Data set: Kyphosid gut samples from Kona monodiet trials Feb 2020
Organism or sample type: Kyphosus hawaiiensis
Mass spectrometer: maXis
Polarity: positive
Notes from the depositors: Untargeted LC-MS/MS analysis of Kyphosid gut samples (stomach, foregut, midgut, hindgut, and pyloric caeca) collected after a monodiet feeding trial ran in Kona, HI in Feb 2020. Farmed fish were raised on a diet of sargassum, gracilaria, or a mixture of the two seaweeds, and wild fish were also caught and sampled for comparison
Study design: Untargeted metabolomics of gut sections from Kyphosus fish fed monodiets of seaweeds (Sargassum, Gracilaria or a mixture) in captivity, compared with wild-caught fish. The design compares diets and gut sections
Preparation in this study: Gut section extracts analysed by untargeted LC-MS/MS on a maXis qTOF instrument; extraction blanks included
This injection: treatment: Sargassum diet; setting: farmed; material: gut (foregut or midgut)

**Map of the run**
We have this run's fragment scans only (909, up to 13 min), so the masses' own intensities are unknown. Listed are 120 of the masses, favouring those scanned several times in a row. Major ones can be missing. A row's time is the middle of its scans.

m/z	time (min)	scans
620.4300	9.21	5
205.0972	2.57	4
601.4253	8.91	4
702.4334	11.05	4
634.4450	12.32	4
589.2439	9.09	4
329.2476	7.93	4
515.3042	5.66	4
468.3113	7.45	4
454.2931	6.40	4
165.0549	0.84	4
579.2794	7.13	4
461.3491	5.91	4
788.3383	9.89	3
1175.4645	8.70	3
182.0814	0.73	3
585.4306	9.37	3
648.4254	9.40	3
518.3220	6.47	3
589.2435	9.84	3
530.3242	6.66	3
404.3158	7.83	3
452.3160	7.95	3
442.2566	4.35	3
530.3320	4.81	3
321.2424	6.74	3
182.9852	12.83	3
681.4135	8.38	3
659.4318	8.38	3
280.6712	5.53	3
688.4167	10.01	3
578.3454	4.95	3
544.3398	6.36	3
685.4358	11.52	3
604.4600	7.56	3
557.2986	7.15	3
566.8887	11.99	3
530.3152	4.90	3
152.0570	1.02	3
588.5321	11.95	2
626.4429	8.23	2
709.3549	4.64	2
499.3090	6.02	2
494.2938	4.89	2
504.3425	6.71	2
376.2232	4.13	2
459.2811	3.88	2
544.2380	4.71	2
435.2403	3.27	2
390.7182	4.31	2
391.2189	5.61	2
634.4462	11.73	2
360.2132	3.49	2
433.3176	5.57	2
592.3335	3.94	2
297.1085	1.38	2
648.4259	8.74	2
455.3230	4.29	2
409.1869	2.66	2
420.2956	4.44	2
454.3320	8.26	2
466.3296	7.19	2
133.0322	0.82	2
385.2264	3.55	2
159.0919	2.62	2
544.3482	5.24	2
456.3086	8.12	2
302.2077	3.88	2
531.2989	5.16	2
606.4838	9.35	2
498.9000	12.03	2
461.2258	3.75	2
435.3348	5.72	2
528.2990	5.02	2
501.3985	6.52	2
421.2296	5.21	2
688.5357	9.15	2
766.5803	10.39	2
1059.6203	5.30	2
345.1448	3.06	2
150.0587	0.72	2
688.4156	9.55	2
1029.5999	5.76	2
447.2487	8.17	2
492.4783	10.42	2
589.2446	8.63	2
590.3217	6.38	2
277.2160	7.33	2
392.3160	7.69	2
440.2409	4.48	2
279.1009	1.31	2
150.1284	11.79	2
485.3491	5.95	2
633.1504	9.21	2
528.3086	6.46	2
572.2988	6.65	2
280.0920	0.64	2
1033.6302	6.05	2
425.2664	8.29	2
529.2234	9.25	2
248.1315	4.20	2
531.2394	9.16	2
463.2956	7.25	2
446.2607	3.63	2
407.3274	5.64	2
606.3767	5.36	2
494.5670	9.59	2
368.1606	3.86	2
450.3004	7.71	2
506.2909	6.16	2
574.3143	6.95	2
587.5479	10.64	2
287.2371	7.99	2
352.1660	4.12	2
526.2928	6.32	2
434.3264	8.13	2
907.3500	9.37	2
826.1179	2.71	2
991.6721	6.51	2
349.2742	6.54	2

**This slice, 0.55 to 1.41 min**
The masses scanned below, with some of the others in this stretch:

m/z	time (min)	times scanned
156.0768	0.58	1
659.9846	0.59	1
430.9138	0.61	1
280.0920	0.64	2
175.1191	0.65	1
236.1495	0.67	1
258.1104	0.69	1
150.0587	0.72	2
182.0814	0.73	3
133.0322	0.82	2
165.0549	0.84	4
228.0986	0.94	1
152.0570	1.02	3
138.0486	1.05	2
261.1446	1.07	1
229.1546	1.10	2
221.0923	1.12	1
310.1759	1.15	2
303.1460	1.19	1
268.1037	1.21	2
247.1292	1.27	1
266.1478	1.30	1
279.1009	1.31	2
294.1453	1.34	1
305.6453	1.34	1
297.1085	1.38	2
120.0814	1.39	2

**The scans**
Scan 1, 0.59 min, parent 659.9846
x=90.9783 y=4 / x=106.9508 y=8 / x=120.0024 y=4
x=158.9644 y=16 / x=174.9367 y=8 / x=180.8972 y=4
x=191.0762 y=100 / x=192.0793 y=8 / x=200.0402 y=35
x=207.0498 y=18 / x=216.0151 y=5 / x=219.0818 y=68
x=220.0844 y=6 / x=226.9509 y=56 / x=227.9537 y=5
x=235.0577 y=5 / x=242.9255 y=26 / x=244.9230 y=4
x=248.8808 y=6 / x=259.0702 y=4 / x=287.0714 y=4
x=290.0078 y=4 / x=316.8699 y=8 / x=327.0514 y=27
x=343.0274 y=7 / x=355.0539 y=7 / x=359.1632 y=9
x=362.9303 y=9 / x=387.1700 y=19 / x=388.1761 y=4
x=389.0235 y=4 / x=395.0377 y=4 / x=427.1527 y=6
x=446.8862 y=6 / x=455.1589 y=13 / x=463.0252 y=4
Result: Likely inorganic or metal-containing ion. This scan alone may not settle the call. (p = 0.77)

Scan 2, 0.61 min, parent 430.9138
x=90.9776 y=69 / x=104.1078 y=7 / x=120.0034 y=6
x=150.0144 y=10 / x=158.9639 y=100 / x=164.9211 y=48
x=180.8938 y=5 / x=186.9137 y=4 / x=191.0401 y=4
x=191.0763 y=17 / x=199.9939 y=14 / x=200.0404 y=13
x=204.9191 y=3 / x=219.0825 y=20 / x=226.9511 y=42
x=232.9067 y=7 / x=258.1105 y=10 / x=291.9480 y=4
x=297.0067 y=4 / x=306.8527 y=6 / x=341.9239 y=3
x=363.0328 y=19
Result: Likely salt cluster ion. (p = 0.80)

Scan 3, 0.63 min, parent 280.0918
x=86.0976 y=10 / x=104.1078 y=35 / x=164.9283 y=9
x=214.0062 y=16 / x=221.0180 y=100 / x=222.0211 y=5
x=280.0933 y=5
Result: The ion is C8H20NNaO6P+. Another ion of the same compound would help confirm this.

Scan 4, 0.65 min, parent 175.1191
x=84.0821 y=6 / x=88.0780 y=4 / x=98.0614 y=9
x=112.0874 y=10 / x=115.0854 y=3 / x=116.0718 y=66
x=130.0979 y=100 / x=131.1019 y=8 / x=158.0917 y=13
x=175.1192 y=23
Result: [M+H]+ of C6H14N4O2; best candidate, uncertain: Arginine, NC(N)=NCCCC(N)C(=O)O. This scan alone may not settle the call. (p = 0.58).
Possible structures for C6H14N4O2 [M+H]+ (probability): 0.58 Arginine, NC(N)=NCCCC(N)C(=O)O | 0.42 not listed
Peaks: m/z 112.0874 C5H10N3+ (CH5NO2 lost) | m/z 116.0718 C5H10NO2+ (CH5N3 lost) | m/z 130.0979 C5H12N3O+ (CH3NO lost) | m/z 175.1192 precursor

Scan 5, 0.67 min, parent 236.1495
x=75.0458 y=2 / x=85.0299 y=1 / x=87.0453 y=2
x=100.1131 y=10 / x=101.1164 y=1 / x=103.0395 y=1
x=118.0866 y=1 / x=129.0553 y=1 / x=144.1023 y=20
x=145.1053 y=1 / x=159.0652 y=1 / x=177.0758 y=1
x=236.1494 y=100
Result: Ion formula probably C10H22NO5+. (p = 0.53).
Possible structures for C10H22NO5 [M]+ (probability): 0.10 C[N+](C)(C)CC(O)CC(=O)OCC(O)CO (in silico) | 0.90 not listed
Peaks: m/z 87.0453 C4H7O2+ | m/z 100.1131 C6H14N+ | m/z 103.0395 C4H7O3+ | m/z 129.0553 C6H9O3+ | m/z 144.1023 C7H14NO2+ (C3H8O3 lost) | m/z 159.0652 C7H11O4+ | m/z 236.1494 precursor

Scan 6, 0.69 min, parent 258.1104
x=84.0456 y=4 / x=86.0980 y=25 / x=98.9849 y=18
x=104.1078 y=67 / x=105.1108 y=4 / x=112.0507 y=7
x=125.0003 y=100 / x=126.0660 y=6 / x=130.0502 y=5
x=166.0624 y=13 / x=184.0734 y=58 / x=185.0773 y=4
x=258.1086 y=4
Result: Level 2: Glycero-3-phosphocholine | C8H20NO6P | [M+H]+ | C[N+](C)(C)CCOP(=O)([O-])OCC(O)CO. Compound class: Lipids and lipid-like molecules / Glycerophospholipids.
Peaks: m/z 98.9849 H4O4P+ | m/z 104.1078 C5H14NO+ choline | m/z 125.0003 C2H6O4P+ | m/z 166.0624 C5H13NO3P+ (*P(=O)([O-])OCC[N+](C)(C)C) | m/z 184.0734 C5H15NO4P+ phosphocholine head group | m/z 258.1086 precursor

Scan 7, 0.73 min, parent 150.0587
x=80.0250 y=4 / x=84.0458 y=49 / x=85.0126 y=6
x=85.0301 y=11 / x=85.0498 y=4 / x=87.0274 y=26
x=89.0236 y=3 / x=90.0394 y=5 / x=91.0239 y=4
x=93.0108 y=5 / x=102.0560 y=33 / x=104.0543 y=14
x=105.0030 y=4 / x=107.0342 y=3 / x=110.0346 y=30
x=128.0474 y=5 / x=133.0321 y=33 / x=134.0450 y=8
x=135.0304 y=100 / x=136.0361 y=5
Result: The ion is C5H12NO2S+. This scan alone may not settle the call.

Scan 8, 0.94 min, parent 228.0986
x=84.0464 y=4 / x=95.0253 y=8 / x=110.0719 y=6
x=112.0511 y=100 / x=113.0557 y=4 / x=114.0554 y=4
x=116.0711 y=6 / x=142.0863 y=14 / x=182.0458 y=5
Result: C9H14N3O4+; most likely C9H13N3O4 as [M+H]+. No structure assigned. (p = 0.83).
Possible structures for C9H13N3O4 [M+H]+ (probability): 0.21 Deoxycytidine, N=c1ccn(C2CC(O)C(CO)O2)c(O)n1 | 0.79 not listed
Peaks: m/z 110.0719 C5H8N3+ | m/z 112.0511 C4H6N3O+ | m/z 116.0711 C5H10NO2+ | m/z 142.0863 C7H12NO2+ (C2H2N2O2 lost) | m/z 182.0458 C8H8NO4+ (CH6N2 lost)

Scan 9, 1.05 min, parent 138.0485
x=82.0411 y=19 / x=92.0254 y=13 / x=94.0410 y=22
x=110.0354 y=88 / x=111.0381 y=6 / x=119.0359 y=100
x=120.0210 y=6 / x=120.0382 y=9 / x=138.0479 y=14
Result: No formula scored well. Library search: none.

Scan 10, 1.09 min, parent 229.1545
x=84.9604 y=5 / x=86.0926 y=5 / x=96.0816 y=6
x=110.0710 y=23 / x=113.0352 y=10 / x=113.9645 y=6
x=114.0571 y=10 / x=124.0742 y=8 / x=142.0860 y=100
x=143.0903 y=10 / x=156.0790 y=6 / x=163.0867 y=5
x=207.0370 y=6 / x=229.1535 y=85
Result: Small ions: 113.0352 C4H5N2O2+. No formula scored well. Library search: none.

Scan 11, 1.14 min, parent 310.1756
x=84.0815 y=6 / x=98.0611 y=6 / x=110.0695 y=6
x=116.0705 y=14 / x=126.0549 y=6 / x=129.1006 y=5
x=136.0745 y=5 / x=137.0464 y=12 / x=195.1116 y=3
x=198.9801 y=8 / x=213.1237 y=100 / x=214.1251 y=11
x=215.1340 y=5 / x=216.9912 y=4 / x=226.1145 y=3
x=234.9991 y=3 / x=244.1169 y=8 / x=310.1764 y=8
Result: Small ions: 126.0549 C6H8NO2+, 116.0705 C5H10NO2+, 84.0815 C5H10N+. No formula scored well. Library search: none.

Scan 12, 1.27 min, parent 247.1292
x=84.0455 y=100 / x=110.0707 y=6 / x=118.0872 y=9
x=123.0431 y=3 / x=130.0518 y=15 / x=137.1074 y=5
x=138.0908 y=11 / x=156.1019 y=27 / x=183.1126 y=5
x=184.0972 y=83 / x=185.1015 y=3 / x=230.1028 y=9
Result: [M+H]+ of C10H18N2O5; best candidate, uncertain: gamma-glutamylvaline, CC(C)C(NC(=O)CCC(N)C(=O)O)C(=O)O. (p = 0.55). Likely class: Carboxylic acids and derivatives.
Possible structures for C10H18N2O5 [M+H]+ (probability): 0.55 gamma-glutamylvaline, CC(C)C(NC(=O)CCC(N)C(=O)O)C(=O)O | 0.04 2-amino-5-[[(1S)-1-carboxybutyl]amino]-5-oxopentanoic acid, CCCC(NC(=O)CCC(N)C(=O)O)C(=O)O | 0.03 H-glu-val-oh, CC(C)C(NC(=O)C(N)CCC(=O)O)C(=O)O | 0.38 not listed
Peaks: m/z 84.0455 C4H6NO+ | m/z 118.0872 C5H12NO2+ | m/z 137.1074 C8H13N2+ | m/z 138.0908 C8H12NO+ | m/z 156.1019 C8H14NO2+ (C2H5NO3 lost) | m/z 183.1126 C9H15N2O2+ (CH2O2 + H2O lost) | m/z 184.0972 C9H14NO3+ (CH5NO2 lost) | m/z 230.1028 C10H16NO5+ (NH3 lost)

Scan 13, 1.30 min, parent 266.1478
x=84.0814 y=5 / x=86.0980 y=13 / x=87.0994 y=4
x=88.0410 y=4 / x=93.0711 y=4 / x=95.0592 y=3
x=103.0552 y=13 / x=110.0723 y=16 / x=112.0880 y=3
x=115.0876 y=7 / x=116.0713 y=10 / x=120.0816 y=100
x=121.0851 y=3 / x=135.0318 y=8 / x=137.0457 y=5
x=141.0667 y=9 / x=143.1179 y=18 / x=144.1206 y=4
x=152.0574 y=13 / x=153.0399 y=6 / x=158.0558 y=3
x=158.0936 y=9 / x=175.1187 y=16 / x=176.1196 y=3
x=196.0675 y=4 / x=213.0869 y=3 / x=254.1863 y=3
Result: Small ions: 143.1179 C7H15N2O+, 141.0667 C6H9N2O2+, 116.0713 C5H10NO2+, 84.0814 C5H10N+. No formula scored well. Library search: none.

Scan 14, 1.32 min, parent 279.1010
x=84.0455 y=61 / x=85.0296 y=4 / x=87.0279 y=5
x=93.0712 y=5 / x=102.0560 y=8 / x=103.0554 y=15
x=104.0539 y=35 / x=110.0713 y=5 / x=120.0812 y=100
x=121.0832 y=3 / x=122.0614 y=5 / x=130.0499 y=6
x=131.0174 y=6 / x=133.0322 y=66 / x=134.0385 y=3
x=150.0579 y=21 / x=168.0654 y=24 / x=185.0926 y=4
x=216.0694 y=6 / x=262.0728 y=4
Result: [M+H]+ of C10H18N2O5S; best candidate, uncertain: gamma-Glutamylmethionine, CSCCC(NC(=O)CCC(N)C(=O)O)C(=O)O. (p = 0.53). Likely class: Carboxylic acids and derivatives.
Possible structures for C10H18N2O5S [M+H]+ (probability): 0.53 gamma-Glutamylmethionine, CSCCC(NC(=O)CCC(N)C(=O)O)C(=O)O | 0.47 not listed
Peaks: m/z 84.0455 C4H6NO+ | m/z 102.0560 C4H8NO2+ | m/z 103.0554 C8H7+ | m/z 104.0539 C4H10NS+ | m/z 120.0812 C8H10N+ | m/z 130.0499 C5H8NO3+ | m/z 131.0174 C5H7O2S+ | m/z 133.0322 C5H9O2S+ | m/z 150.0579 C5H12NO2S+ | m/z 168.0654 C8H10NO3+ | m/z 216.0694 C9H14NO3S+ (CH5NO2 lost)

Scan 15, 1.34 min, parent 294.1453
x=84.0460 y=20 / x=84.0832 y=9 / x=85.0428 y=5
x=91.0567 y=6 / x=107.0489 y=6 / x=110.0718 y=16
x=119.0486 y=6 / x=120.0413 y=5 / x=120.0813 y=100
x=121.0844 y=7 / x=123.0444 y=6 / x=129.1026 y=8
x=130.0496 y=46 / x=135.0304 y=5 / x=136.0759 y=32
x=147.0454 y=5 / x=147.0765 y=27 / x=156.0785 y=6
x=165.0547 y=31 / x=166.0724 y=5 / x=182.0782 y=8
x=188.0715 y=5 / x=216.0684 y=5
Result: Likely Phe-Gln, NC(=O)CCC(NC(=O)C(N)Cc1ccccc1)C(=O)O or a close isomer (C14H19N3O4, [M+H]+). (p = 0.82). Likely class: Carboxylic acids and derivatives.
Peaks: m/z 107.0489 C7H7O+ | m/z 110.0718 C5H8N3+ | m/z 119.0486 C8H7O+ | m/z 120.0813 C8H10N+ | m/z 123.0444 C7H7O2+ | m/z 129.1026 C6H13N2O+ | m/z 130.0496 C5H8NO3+ | m/z 136.0759 C8H10NO+ | m/z 147.0454 C9H7O2+ | m/z 147.0765 C5H11N2O3+ | m/z 165.0547 C9H9O3+ | m/z 188.0715 C11H10NO2+

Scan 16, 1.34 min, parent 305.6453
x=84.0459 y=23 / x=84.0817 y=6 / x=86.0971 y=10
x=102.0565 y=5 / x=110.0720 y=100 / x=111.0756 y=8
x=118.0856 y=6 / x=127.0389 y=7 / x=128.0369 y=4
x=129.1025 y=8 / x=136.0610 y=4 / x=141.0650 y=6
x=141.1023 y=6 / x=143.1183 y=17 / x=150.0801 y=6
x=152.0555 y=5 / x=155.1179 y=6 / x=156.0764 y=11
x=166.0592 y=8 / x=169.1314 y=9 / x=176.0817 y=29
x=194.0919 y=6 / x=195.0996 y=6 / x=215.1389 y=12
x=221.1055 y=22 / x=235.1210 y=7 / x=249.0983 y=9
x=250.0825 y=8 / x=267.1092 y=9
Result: Small ions: 86.0971 C5H12N+. No formula scored well. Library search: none.

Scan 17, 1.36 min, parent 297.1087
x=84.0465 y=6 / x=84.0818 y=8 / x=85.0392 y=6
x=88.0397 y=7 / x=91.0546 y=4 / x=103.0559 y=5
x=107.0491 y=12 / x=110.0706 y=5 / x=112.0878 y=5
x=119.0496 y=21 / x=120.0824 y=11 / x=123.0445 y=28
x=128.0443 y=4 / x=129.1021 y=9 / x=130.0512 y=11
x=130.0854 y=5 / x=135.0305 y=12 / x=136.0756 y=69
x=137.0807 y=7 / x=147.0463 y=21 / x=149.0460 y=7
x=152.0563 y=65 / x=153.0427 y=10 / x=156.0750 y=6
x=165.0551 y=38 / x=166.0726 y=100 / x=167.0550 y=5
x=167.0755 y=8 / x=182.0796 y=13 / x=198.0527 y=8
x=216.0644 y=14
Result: The ion is C13H17N2O6+. (p = 0.99).
Peaks: m/z 84.0818 C5H10N+ | m/z 85.0392 C3H5N2O+ | m/z 88.0397 C3H6NO2+ | m/z 107.0491 C7H7O+ | m/z 119.0496 C8H7O+ | m/z 123.0445 C7H7O2+ | m/z 129.1021 C6H13N2O+ | m/z 130.0512 C5H8NO3+ | m/z 136.0756 C8H10NO+ | m/z 152.0563 C4H10NO5+ | m/z 153.0427 C7H7NO3+• | m/z 165.0551 C9H9O3+ | m/z 167.0550 C5H11O6+ | m/z 216.0644 C9H12O6+•

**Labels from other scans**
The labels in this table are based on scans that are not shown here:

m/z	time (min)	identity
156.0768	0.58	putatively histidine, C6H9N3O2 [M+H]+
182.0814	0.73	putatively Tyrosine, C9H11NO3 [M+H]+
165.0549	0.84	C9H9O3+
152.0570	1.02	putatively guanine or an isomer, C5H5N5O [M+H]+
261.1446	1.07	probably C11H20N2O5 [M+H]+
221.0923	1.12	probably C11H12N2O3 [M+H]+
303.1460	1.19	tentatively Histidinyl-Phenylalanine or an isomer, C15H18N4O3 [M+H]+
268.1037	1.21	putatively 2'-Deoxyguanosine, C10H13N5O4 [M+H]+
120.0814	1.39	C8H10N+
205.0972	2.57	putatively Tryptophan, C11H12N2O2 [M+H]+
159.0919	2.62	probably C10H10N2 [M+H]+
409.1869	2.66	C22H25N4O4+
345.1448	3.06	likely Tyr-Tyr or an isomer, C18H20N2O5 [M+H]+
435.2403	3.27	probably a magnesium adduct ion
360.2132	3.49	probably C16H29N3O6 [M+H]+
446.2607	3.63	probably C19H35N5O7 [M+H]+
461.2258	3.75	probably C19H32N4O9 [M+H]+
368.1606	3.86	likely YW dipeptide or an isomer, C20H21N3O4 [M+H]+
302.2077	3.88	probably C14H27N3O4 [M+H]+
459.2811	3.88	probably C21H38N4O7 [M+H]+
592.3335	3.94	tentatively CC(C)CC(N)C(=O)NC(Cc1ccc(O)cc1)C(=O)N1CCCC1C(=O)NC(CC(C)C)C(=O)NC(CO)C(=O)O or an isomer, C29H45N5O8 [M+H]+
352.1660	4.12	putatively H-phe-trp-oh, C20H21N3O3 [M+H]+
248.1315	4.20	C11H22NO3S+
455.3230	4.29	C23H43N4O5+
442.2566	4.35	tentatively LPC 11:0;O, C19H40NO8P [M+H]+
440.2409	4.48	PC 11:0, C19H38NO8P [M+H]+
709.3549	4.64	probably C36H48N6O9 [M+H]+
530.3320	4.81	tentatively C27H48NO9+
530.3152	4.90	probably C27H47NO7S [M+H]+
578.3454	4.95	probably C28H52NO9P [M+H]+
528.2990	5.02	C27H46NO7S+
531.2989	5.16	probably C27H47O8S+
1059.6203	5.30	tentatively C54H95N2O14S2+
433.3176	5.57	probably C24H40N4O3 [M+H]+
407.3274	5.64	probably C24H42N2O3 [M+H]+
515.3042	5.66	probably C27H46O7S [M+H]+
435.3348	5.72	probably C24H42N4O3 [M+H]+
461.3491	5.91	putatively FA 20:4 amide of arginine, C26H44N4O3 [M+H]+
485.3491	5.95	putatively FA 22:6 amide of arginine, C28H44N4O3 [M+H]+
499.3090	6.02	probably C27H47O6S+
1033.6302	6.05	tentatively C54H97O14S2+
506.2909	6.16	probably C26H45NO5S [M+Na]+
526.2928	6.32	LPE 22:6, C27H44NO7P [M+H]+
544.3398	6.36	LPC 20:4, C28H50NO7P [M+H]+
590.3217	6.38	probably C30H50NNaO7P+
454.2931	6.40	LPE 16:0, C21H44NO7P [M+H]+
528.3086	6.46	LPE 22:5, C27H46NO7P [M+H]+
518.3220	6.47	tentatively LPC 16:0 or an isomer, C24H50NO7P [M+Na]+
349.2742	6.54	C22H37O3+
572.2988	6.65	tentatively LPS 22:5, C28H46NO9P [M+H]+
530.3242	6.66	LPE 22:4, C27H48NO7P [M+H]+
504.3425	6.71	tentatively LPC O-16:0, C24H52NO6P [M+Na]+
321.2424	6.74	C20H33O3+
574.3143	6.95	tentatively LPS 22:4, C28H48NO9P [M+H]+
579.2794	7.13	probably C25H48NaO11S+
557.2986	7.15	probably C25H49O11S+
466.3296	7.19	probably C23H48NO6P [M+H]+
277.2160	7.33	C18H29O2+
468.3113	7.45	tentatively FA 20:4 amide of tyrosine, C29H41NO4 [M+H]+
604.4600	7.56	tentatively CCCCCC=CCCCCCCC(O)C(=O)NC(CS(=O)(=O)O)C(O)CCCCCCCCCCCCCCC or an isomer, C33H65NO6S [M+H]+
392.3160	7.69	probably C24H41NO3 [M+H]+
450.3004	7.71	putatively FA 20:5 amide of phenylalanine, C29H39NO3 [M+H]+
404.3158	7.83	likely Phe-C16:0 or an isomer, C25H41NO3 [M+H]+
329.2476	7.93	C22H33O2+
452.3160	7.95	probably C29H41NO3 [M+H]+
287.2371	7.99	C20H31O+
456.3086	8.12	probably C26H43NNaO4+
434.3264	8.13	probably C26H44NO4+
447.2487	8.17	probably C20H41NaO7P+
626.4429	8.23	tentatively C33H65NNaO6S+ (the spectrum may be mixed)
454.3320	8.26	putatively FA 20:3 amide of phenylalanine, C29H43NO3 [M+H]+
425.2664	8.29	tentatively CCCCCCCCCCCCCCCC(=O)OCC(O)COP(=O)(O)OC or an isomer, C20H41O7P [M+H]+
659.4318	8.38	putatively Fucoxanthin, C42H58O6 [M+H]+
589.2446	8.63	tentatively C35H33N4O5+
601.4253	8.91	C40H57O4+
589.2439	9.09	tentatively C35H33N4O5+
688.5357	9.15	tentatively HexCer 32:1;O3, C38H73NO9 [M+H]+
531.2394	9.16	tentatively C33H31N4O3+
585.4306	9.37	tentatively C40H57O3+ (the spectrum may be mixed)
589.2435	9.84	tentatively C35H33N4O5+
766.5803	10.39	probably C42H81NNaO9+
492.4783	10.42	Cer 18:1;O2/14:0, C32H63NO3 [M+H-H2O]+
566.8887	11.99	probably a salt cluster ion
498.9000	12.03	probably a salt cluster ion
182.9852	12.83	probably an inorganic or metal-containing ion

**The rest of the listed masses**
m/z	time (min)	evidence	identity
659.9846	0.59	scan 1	probably an inorganic or metal-containing ion
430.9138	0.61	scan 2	probably a salt cluster ion
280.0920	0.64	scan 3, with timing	probably [M+Na]+ of the molecule that gives 258.1104 (putatively Glycero-3-phosphocholine)
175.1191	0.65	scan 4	tentatively Arginine, C6H14N4O2 [M+H]+
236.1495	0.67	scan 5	tentatively C10H22NO5+
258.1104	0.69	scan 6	putatively Glycero-3-phosphocholine, C8H20NO6P [M+H]+
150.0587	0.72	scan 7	probably C5H12NO2S+
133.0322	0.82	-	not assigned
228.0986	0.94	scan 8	probably C9H13N3O4 [M+H]+
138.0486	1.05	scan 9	not assigned
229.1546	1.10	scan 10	not assigned
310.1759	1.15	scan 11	not assigned
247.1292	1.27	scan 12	tentatively gamma-glutamylvaline, C10H18N2O5 [M+H]+
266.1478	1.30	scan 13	not assigned
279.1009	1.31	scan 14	tentatively gamma-Glutamylmethionine, C10H18N2O5S [M+H]+
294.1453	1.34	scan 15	likely Phe-Gln or an isomer, C14H19N3O4 [M+H]+
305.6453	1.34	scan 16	not assigned
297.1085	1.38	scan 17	C13H17N2O6+
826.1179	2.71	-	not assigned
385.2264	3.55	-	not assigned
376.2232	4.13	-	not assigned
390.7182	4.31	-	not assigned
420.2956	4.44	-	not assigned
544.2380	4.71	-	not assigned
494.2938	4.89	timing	probably [M+H-2H2O]+ of the molecule that gives 530.3152 (C27H47NO7S)
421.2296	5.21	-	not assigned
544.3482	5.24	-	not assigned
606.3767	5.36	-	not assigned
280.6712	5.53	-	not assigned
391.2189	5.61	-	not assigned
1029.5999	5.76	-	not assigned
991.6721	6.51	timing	probably [2M+H]+ of the molecule that gives 518.3220 (tentatively LPC 16:0 or an isomer)
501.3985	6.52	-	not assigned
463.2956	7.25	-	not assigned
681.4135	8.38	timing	probably [M+Na]+ of the molecule that gives 659.4318 (putatively Fucoxanthin)
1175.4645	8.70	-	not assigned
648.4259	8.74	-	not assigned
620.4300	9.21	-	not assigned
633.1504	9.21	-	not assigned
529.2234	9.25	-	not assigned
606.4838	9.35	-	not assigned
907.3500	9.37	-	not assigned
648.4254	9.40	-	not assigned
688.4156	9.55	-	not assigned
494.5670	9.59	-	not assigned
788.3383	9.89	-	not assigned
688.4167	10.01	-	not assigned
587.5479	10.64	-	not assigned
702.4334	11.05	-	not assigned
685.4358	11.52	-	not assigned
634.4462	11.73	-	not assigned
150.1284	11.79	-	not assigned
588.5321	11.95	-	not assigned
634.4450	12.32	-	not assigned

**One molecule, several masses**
- At 0.69 min, 2 masses probably come from one molecule, putatively Glycero-3-phosphocholine (C8H20NO6P): 258.1104 [M+H]+ and 280.0920 [M+Na]+.
- At 4.90 min, 2 masses probably come from one molecule, C27H47NO7S: 530.3152 [M+H]+ and 494.2938 [M+H-2H2O]+.
- At 6.47 min, 2 masses probably come from one molecule, tentatively LPC 16:0 or an isomer (C24H50NO7P): 518.3220 [M+Na]+ and 991.6721 [2M+H]+.
- At 8.38 min, 2 masses probably come from one molecule, putatively Fucoxanthin (C42H58O6): 659.4318 [M+H]+ and 681.4135 [M+Na]+.